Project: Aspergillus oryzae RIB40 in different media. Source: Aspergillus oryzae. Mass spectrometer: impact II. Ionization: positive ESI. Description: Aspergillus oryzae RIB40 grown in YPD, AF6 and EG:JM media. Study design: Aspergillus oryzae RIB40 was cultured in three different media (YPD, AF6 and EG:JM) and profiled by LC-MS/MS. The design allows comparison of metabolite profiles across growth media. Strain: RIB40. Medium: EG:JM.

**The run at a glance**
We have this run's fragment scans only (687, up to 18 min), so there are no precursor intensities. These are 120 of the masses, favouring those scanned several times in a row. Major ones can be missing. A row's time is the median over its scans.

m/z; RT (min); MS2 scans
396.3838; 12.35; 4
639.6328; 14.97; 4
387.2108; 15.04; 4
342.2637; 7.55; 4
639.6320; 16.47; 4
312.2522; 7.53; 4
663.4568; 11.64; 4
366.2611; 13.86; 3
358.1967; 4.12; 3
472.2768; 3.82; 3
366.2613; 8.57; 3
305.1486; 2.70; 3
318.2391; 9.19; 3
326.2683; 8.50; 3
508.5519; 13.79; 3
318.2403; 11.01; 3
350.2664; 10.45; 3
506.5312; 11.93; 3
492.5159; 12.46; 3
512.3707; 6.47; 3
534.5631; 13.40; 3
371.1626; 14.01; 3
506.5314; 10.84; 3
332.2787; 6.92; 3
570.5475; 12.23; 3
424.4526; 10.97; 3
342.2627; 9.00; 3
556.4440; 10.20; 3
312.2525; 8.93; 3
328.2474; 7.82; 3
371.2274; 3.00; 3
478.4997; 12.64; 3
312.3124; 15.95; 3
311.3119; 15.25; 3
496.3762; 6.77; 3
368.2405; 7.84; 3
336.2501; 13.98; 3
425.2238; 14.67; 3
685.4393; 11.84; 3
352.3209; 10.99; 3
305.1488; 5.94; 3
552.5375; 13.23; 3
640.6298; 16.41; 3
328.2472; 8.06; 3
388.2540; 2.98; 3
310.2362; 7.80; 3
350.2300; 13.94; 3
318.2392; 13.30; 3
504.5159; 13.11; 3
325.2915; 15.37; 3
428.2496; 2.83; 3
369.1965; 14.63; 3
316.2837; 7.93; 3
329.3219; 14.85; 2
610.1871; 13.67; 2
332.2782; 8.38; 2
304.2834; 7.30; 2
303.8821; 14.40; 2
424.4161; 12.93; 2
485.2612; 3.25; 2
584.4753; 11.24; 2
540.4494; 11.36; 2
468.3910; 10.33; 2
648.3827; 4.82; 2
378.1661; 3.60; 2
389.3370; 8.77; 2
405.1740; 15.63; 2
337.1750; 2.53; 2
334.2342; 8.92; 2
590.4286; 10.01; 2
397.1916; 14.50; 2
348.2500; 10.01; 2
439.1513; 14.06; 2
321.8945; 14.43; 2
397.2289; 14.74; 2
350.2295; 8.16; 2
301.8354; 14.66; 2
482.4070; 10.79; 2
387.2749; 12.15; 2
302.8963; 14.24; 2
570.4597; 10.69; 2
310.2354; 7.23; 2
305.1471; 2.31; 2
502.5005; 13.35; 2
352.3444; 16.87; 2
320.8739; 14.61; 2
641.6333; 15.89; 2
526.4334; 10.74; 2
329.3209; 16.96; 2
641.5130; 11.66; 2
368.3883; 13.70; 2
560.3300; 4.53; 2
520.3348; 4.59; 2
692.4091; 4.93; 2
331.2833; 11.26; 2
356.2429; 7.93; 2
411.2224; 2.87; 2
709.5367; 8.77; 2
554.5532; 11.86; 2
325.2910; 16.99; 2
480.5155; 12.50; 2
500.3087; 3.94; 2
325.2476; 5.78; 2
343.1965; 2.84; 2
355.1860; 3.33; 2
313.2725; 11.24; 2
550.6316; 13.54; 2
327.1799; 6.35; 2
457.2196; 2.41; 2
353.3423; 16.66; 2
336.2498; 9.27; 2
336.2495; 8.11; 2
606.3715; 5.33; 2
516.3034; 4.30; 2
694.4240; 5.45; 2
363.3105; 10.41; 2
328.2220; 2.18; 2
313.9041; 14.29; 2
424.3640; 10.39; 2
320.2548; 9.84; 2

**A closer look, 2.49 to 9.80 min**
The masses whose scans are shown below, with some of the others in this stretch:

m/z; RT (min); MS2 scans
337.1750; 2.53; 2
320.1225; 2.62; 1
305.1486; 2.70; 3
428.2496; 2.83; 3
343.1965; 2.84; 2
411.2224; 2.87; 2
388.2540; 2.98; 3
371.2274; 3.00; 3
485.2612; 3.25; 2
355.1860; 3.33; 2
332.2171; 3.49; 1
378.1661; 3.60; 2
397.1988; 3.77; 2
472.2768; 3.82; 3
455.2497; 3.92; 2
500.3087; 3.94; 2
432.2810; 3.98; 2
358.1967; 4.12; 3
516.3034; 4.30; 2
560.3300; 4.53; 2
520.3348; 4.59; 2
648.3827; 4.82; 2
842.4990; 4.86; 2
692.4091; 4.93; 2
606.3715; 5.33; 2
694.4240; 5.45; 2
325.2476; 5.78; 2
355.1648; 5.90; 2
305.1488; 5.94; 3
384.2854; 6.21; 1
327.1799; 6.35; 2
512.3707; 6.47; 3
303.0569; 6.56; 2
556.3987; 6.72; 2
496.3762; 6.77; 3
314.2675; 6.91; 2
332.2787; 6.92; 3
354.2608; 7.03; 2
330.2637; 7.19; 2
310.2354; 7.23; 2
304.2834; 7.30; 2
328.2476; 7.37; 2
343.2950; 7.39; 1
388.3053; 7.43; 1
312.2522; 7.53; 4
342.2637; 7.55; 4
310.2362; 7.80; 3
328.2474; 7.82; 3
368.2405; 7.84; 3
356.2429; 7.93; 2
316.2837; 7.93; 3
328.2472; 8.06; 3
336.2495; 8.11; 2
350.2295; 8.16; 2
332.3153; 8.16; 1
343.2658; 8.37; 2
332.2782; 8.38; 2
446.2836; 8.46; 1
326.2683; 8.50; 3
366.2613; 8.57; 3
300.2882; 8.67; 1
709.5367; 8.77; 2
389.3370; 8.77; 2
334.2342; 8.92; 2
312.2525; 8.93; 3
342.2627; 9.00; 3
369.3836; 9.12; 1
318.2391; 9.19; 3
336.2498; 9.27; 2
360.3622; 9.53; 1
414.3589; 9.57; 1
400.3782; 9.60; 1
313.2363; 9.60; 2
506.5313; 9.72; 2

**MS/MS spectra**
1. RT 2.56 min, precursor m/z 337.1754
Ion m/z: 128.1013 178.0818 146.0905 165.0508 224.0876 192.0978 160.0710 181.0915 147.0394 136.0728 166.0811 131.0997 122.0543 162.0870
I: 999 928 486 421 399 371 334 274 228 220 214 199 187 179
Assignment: Ion formula probably C17H25N2O5+. A better scan would help confirm this. Much of the strong signal is not assigned to this ion.

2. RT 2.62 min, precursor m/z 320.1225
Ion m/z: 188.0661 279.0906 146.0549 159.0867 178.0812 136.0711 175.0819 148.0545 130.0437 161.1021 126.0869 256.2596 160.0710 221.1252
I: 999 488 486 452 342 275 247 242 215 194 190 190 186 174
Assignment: Peaks explained: 188.0661 C6H10N3O4+, 160.0710 C5H10N3O3+, 136.0711 C3H10N3O3+. Ion formula probably C15H18N3O5+.

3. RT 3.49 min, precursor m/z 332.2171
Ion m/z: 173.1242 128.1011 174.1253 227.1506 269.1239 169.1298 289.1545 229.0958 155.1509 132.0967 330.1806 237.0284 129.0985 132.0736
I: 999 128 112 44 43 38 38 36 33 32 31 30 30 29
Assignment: Composition C15H30N3O5+; not identified further. A better scan would help confirm this. Much of the strong signal is not assigned to this ion.

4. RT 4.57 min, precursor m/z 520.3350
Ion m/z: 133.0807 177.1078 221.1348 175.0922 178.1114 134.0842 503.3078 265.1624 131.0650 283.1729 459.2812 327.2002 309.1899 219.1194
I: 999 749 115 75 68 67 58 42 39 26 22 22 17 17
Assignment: Composition C22H50NO12+; not identified further. A better scan would help confirm this. Much of the strong signal is not assigned to this ion.

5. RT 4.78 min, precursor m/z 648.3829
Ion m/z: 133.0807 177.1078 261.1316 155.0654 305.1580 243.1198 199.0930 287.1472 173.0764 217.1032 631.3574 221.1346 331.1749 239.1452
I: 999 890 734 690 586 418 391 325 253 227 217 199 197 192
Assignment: Ion formula probably C28H58NO15+. This spectrum alone may not be enough to confirm it. Much of the strong signal is not assigned to this ion.

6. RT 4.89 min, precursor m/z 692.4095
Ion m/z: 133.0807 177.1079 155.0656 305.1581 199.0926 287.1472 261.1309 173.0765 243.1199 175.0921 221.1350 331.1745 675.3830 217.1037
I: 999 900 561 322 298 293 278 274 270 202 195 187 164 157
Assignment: Ion formula probably C30H62NO16+. Much of the strong signal is not assigned to this ion.

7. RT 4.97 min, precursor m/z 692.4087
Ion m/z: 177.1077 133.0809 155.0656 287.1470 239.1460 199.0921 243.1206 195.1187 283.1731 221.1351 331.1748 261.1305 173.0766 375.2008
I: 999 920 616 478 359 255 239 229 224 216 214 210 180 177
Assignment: Ion formula probably C30H62NO16+. Much of the strong signal is not assigned to this ion.

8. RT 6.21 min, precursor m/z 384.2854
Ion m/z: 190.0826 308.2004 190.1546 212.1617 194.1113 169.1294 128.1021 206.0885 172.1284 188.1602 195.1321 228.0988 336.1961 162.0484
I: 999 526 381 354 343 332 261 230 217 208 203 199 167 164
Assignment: Ion formula probably C20H38N3O4+. Much of the strong signal is not assigned to this ion.

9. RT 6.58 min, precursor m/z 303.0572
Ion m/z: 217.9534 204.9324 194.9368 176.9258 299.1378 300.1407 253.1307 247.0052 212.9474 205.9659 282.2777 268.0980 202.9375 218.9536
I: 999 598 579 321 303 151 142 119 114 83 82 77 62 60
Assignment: Reads as inorganic or metal-containing ion.

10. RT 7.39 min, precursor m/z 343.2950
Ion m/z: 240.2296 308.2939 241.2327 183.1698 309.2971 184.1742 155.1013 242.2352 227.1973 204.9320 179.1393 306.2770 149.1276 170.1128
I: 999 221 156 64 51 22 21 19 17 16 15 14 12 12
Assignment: Composition C19H39N2O3+; not identified further. Much of the strong signal is not assigned to this ion.

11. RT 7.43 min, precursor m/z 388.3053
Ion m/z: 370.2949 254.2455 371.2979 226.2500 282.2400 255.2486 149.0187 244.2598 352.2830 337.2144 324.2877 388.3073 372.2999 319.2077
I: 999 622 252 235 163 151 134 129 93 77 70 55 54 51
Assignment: Ion formula probably C21H42NO5+.

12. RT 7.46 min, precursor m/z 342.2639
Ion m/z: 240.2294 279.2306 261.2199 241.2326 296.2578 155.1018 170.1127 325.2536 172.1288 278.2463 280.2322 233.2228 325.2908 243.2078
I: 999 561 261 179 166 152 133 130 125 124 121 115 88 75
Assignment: Ion formula probably C19H36NO4+.

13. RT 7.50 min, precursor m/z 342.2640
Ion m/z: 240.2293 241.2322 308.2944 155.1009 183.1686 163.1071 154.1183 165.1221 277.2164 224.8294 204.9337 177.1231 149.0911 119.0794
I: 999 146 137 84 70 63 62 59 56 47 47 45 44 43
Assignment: Ion formula probably C19H36NO4+. A better scan would help confirm this.

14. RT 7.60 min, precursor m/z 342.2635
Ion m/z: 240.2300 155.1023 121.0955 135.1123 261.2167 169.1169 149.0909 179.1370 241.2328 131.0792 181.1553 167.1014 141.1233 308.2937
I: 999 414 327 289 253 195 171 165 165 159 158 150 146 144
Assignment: Ion formula probably C19H36NO4+. A better scan would help confirm this. Much of the strong signal is not assigned to this ion.

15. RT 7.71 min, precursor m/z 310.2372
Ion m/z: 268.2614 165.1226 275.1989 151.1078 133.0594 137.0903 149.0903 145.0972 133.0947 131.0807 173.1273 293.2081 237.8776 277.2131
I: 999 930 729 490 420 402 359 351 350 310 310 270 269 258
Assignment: Ion formula probably C18H32NO3+. This ion alone may not settle the call. Much of the strong signal is not assigned to this ion.

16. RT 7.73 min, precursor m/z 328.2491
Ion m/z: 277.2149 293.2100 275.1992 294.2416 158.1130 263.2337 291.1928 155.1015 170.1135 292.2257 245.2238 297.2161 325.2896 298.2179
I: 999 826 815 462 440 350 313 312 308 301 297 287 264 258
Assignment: Ion formula probably C18H34NO4+. Much of the strong signal is not assigned to this ion.

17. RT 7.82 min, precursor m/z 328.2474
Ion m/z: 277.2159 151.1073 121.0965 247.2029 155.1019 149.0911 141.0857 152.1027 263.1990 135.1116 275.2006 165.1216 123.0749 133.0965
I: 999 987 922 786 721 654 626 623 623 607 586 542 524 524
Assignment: Ion formula probably C18H34NO4+. A better scan would help confirm this. Much of the strong signal is not assigned to this ion.

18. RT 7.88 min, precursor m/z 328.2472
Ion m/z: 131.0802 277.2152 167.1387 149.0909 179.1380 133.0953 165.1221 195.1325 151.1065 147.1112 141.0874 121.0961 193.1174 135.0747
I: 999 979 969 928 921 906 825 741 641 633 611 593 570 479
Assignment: Ion formula probably C18H34NO4+. A better scan would help confirm this. Much of the strong signal is not assigned to this ion.

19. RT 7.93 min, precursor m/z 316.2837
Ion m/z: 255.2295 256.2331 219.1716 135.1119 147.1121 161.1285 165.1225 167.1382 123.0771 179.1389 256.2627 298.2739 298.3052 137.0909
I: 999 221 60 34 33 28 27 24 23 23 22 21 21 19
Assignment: Ion formula probably C18H38NO3+.

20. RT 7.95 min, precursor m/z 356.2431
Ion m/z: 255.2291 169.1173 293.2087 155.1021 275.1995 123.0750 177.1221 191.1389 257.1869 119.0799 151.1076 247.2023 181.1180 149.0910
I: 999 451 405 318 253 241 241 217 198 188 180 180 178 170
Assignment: Ion formula probably C19H34NO5+. Much of the strong signal is not assigned to this ion.

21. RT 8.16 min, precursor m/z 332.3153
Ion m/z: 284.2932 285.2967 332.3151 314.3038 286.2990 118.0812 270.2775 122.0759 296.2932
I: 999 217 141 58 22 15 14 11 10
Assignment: Ion formula probably C19H42NO3+.

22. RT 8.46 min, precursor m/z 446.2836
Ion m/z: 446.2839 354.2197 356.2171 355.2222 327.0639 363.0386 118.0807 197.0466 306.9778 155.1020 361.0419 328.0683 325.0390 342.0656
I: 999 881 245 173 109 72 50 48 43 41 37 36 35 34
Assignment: Ion formula probably C27H41ClNO2+.
Candidates for C27H41ClNO2 [M]+, with the chance of each: Strepthonium A, CC(C)(C)CC(C)(C)c1ccc(OCCOCC[N+](C)(C)Cc2ccccc2)c(Cl)c1 (0.26); not listed (0.74)

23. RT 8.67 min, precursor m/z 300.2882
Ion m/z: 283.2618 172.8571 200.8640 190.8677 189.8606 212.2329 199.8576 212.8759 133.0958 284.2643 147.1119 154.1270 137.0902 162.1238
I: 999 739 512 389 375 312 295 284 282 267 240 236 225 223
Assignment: Ion formula probably C18H38NO2+. Much of the strong signal is not assigned to this ion.

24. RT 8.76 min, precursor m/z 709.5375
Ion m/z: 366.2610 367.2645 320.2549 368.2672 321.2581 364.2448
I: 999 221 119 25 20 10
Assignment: Assigned ions: 366.2610 C19H37NNaO4+, 320.2549 C18H35NNaO2+. Ion formula probably C38H74N2NaO8+.

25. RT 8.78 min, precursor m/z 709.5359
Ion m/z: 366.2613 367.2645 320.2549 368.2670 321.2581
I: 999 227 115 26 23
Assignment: Ion formula probably C38H74N2NaO8+.

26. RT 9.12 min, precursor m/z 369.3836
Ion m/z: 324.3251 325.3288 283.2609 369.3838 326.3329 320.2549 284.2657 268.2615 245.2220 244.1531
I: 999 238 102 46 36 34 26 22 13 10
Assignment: Tentatively Stearamidopropyl dimethylamine, CCCCCCCCCCCCCCCCCC(=O)NCCCN(C)C or a related isomer (C23H48N2O, [M+H]+). Class: Fatty Acyls.
Candidates for C23H48N2O [M+H]+, with the chance of each: Stearamidopropyl dimethylamine, CCCCCCCCCCCCCCCCCC(=O)NCCCN(C)C (0.47); not listed (0.53)

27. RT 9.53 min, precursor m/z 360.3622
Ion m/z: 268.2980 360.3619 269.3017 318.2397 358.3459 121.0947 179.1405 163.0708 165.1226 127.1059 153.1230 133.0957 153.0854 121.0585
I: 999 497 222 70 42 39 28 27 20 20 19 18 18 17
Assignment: Ion formula probably C25H46N+.

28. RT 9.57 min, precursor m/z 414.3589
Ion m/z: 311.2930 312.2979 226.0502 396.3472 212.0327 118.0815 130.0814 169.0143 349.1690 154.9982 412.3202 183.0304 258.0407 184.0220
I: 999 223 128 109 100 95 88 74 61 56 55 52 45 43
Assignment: Composition C24H48NO4+; not identified further.

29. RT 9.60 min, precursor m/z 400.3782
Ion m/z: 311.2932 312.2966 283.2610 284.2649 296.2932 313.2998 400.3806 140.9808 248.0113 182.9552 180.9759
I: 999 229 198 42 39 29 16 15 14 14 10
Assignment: Ion formula probably C24H50NO3+.

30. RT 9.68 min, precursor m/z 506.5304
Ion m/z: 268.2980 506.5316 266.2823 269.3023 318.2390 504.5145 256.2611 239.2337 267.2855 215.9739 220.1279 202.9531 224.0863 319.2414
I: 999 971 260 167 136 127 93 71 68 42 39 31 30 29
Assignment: Ion formula probably C34H68NO+.

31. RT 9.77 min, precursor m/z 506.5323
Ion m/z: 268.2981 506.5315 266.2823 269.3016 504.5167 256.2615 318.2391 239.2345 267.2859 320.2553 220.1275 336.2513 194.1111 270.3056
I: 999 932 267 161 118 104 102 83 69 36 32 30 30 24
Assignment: Ion formula probably C34H68NO+.

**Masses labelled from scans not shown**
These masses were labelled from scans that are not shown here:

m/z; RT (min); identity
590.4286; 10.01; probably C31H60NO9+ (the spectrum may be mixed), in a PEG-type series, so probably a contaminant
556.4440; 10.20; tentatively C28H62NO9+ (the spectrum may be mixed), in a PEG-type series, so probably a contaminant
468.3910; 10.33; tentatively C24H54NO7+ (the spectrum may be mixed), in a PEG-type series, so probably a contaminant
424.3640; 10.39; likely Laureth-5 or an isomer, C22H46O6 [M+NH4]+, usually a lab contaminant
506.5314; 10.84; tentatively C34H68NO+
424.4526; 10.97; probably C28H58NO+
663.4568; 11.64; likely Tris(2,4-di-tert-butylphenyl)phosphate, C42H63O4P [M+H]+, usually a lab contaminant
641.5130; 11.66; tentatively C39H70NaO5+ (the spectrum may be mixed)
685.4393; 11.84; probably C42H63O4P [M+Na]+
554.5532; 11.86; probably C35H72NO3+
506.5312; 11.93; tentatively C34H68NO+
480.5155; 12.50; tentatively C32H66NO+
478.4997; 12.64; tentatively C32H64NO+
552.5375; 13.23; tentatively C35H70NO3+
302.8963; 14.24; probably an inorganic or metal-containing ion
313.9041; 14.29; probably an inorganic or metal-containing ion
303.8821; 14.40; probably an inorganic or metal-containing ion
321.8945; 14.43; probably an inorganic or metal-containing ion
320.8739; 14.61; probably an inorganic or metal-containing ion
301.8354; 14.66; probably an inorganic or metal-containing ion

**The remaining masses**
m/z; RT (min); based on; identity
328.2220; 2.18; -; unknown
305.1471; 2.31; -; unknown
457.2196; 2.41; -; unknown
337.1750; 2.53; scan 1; tentatively C17H25N2O5+ (the spectrum may be mixed)
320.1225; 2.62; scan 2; tentatively C15H18N3O5+
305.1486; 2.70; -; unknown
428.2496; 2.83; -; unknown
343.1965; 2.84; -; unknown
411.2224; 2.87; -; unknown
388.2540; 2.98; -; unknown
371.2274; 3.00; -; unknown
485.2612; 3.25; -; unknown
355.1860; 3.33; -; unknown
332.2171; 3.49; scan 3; probably C15H30N3O5+ (the spectrum may be mixed)
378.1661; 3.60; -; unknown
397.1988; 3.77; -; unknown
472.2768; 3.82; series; likely a PEG-type polymer or detergent, in a series 44.026 Da apart in neutral mass
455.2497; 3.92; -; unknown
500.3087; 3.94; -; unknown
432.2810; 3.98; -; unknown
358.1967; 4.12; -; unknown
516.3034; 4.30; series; likely a PEG-type polymer or detergent, in a series 44.026 Da apart in neutral mass
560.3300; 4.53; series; likely a PEG-type polymer or detergent, in a series 44.026 Da apart in neutral mass
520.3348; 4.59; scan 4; probably C22H50NO12+ (the spectrum may be mixed)
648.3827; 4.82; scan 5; tentatively C28H58NO15+ (the spectrum may be mixed), in a PEG-type series, so probably a contaminant
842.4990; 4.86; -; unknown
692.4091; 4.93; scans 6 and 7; tentatively C30H62NO16+ (the spectrum may be mixed), in a PEG-type series, so probably a contaminant
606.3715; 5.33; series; likely a PEG-type polymer or detergent, in a series 44.026 Da apart in neutral mass
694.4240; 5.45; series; likely a PEG-type polymer or detergent, in a series 44.026 Da apart in neutral mass
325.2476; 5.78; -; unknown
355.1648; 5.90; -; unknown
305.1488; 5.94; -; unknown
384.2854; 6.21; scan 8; tentatively C20H38N3O4+ (the spectrum may be mixed)
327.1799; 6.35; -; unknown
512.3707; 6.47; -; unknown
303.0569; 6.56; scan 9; probably an inorganic or metal-containing ion
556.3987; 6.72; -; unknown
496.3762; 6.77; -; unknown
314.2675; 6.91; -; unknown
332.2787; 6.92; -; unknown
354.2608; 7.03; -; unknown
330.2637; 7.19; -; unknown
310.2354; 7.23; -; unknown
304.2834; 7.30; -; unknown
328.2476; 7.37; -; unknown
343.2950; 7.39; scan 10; probably C19H39N2O3+ (the spectrum may be mixed)
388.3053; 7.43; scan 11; tentatively C21H42NO5+
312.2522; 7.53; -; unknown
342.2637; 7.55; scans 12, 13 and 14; tentatively C19H36NO4+
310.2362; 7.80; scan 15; tentatively C18H32NO3+ (the spectrum may be mixed)
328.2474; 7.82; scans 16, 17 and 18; tentatively C18H34NO4+ (the spectrum may be mixed)
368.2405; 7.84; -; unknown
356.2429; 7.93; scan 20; tentatively C19H34NO5+ (the spectrum may be mixed)
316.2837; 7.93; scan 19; tentatively C18H38NO3+
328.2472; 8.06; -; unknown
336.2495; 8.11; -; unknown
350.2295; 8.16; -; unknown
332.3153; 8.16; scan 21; tentatively C19H42NO3+
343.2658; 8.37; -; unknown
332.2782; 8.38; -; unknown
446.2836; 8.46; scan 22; tentatively C27H41ClNO2+
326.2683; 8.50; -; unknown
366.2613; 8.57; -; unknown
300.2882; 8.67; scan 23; tentatively C18H38NO2+ (the spectrum may be mixed)
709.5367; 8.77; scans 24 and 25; tentatively C38H74N2NaO8+
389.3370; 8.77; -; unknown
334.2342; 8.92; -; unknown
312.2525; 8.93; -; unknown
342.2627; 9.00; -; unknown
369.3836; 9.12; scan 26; tentatively Stearamidopropyl dimethylamine or an isomer, C23H48N2O [M+H]+, usually a lab contaminant
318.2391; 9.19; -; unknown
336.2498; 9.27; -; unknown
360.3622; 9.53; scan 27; tentatively C25H46N+
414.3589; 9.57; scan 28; probably C24H48NO4+
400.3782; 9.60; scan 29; tentatively C24H50NO3+
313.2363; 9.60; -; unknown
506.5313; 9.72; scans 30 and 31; tentatively C34H68NO+
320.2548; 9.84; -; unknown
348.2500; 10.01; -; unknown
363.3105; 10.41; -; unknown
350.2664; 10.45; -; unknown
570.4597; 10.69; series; likely a PEG-type polymer or detergent, in a series 44.026 Da apart in neutral mass
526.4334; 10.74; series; likely a PEG-type polymer or detergent, in a series 44.026 Da apart in neutral mass
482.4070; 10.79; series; likely a PEG-type polymer or detergent, in a series 44.026 Da apart in neutral mass
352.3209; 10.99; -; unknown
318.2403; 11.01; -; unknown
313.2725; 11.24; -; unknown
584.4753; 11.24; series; likely a PEG-type polymer or detergent, in a series 44.026 Da apart in neutral mass
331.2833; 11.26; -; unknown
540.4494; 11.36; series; likely a PEG-type polymer or detergent, in a series 44.026 Da apart in neutral mass
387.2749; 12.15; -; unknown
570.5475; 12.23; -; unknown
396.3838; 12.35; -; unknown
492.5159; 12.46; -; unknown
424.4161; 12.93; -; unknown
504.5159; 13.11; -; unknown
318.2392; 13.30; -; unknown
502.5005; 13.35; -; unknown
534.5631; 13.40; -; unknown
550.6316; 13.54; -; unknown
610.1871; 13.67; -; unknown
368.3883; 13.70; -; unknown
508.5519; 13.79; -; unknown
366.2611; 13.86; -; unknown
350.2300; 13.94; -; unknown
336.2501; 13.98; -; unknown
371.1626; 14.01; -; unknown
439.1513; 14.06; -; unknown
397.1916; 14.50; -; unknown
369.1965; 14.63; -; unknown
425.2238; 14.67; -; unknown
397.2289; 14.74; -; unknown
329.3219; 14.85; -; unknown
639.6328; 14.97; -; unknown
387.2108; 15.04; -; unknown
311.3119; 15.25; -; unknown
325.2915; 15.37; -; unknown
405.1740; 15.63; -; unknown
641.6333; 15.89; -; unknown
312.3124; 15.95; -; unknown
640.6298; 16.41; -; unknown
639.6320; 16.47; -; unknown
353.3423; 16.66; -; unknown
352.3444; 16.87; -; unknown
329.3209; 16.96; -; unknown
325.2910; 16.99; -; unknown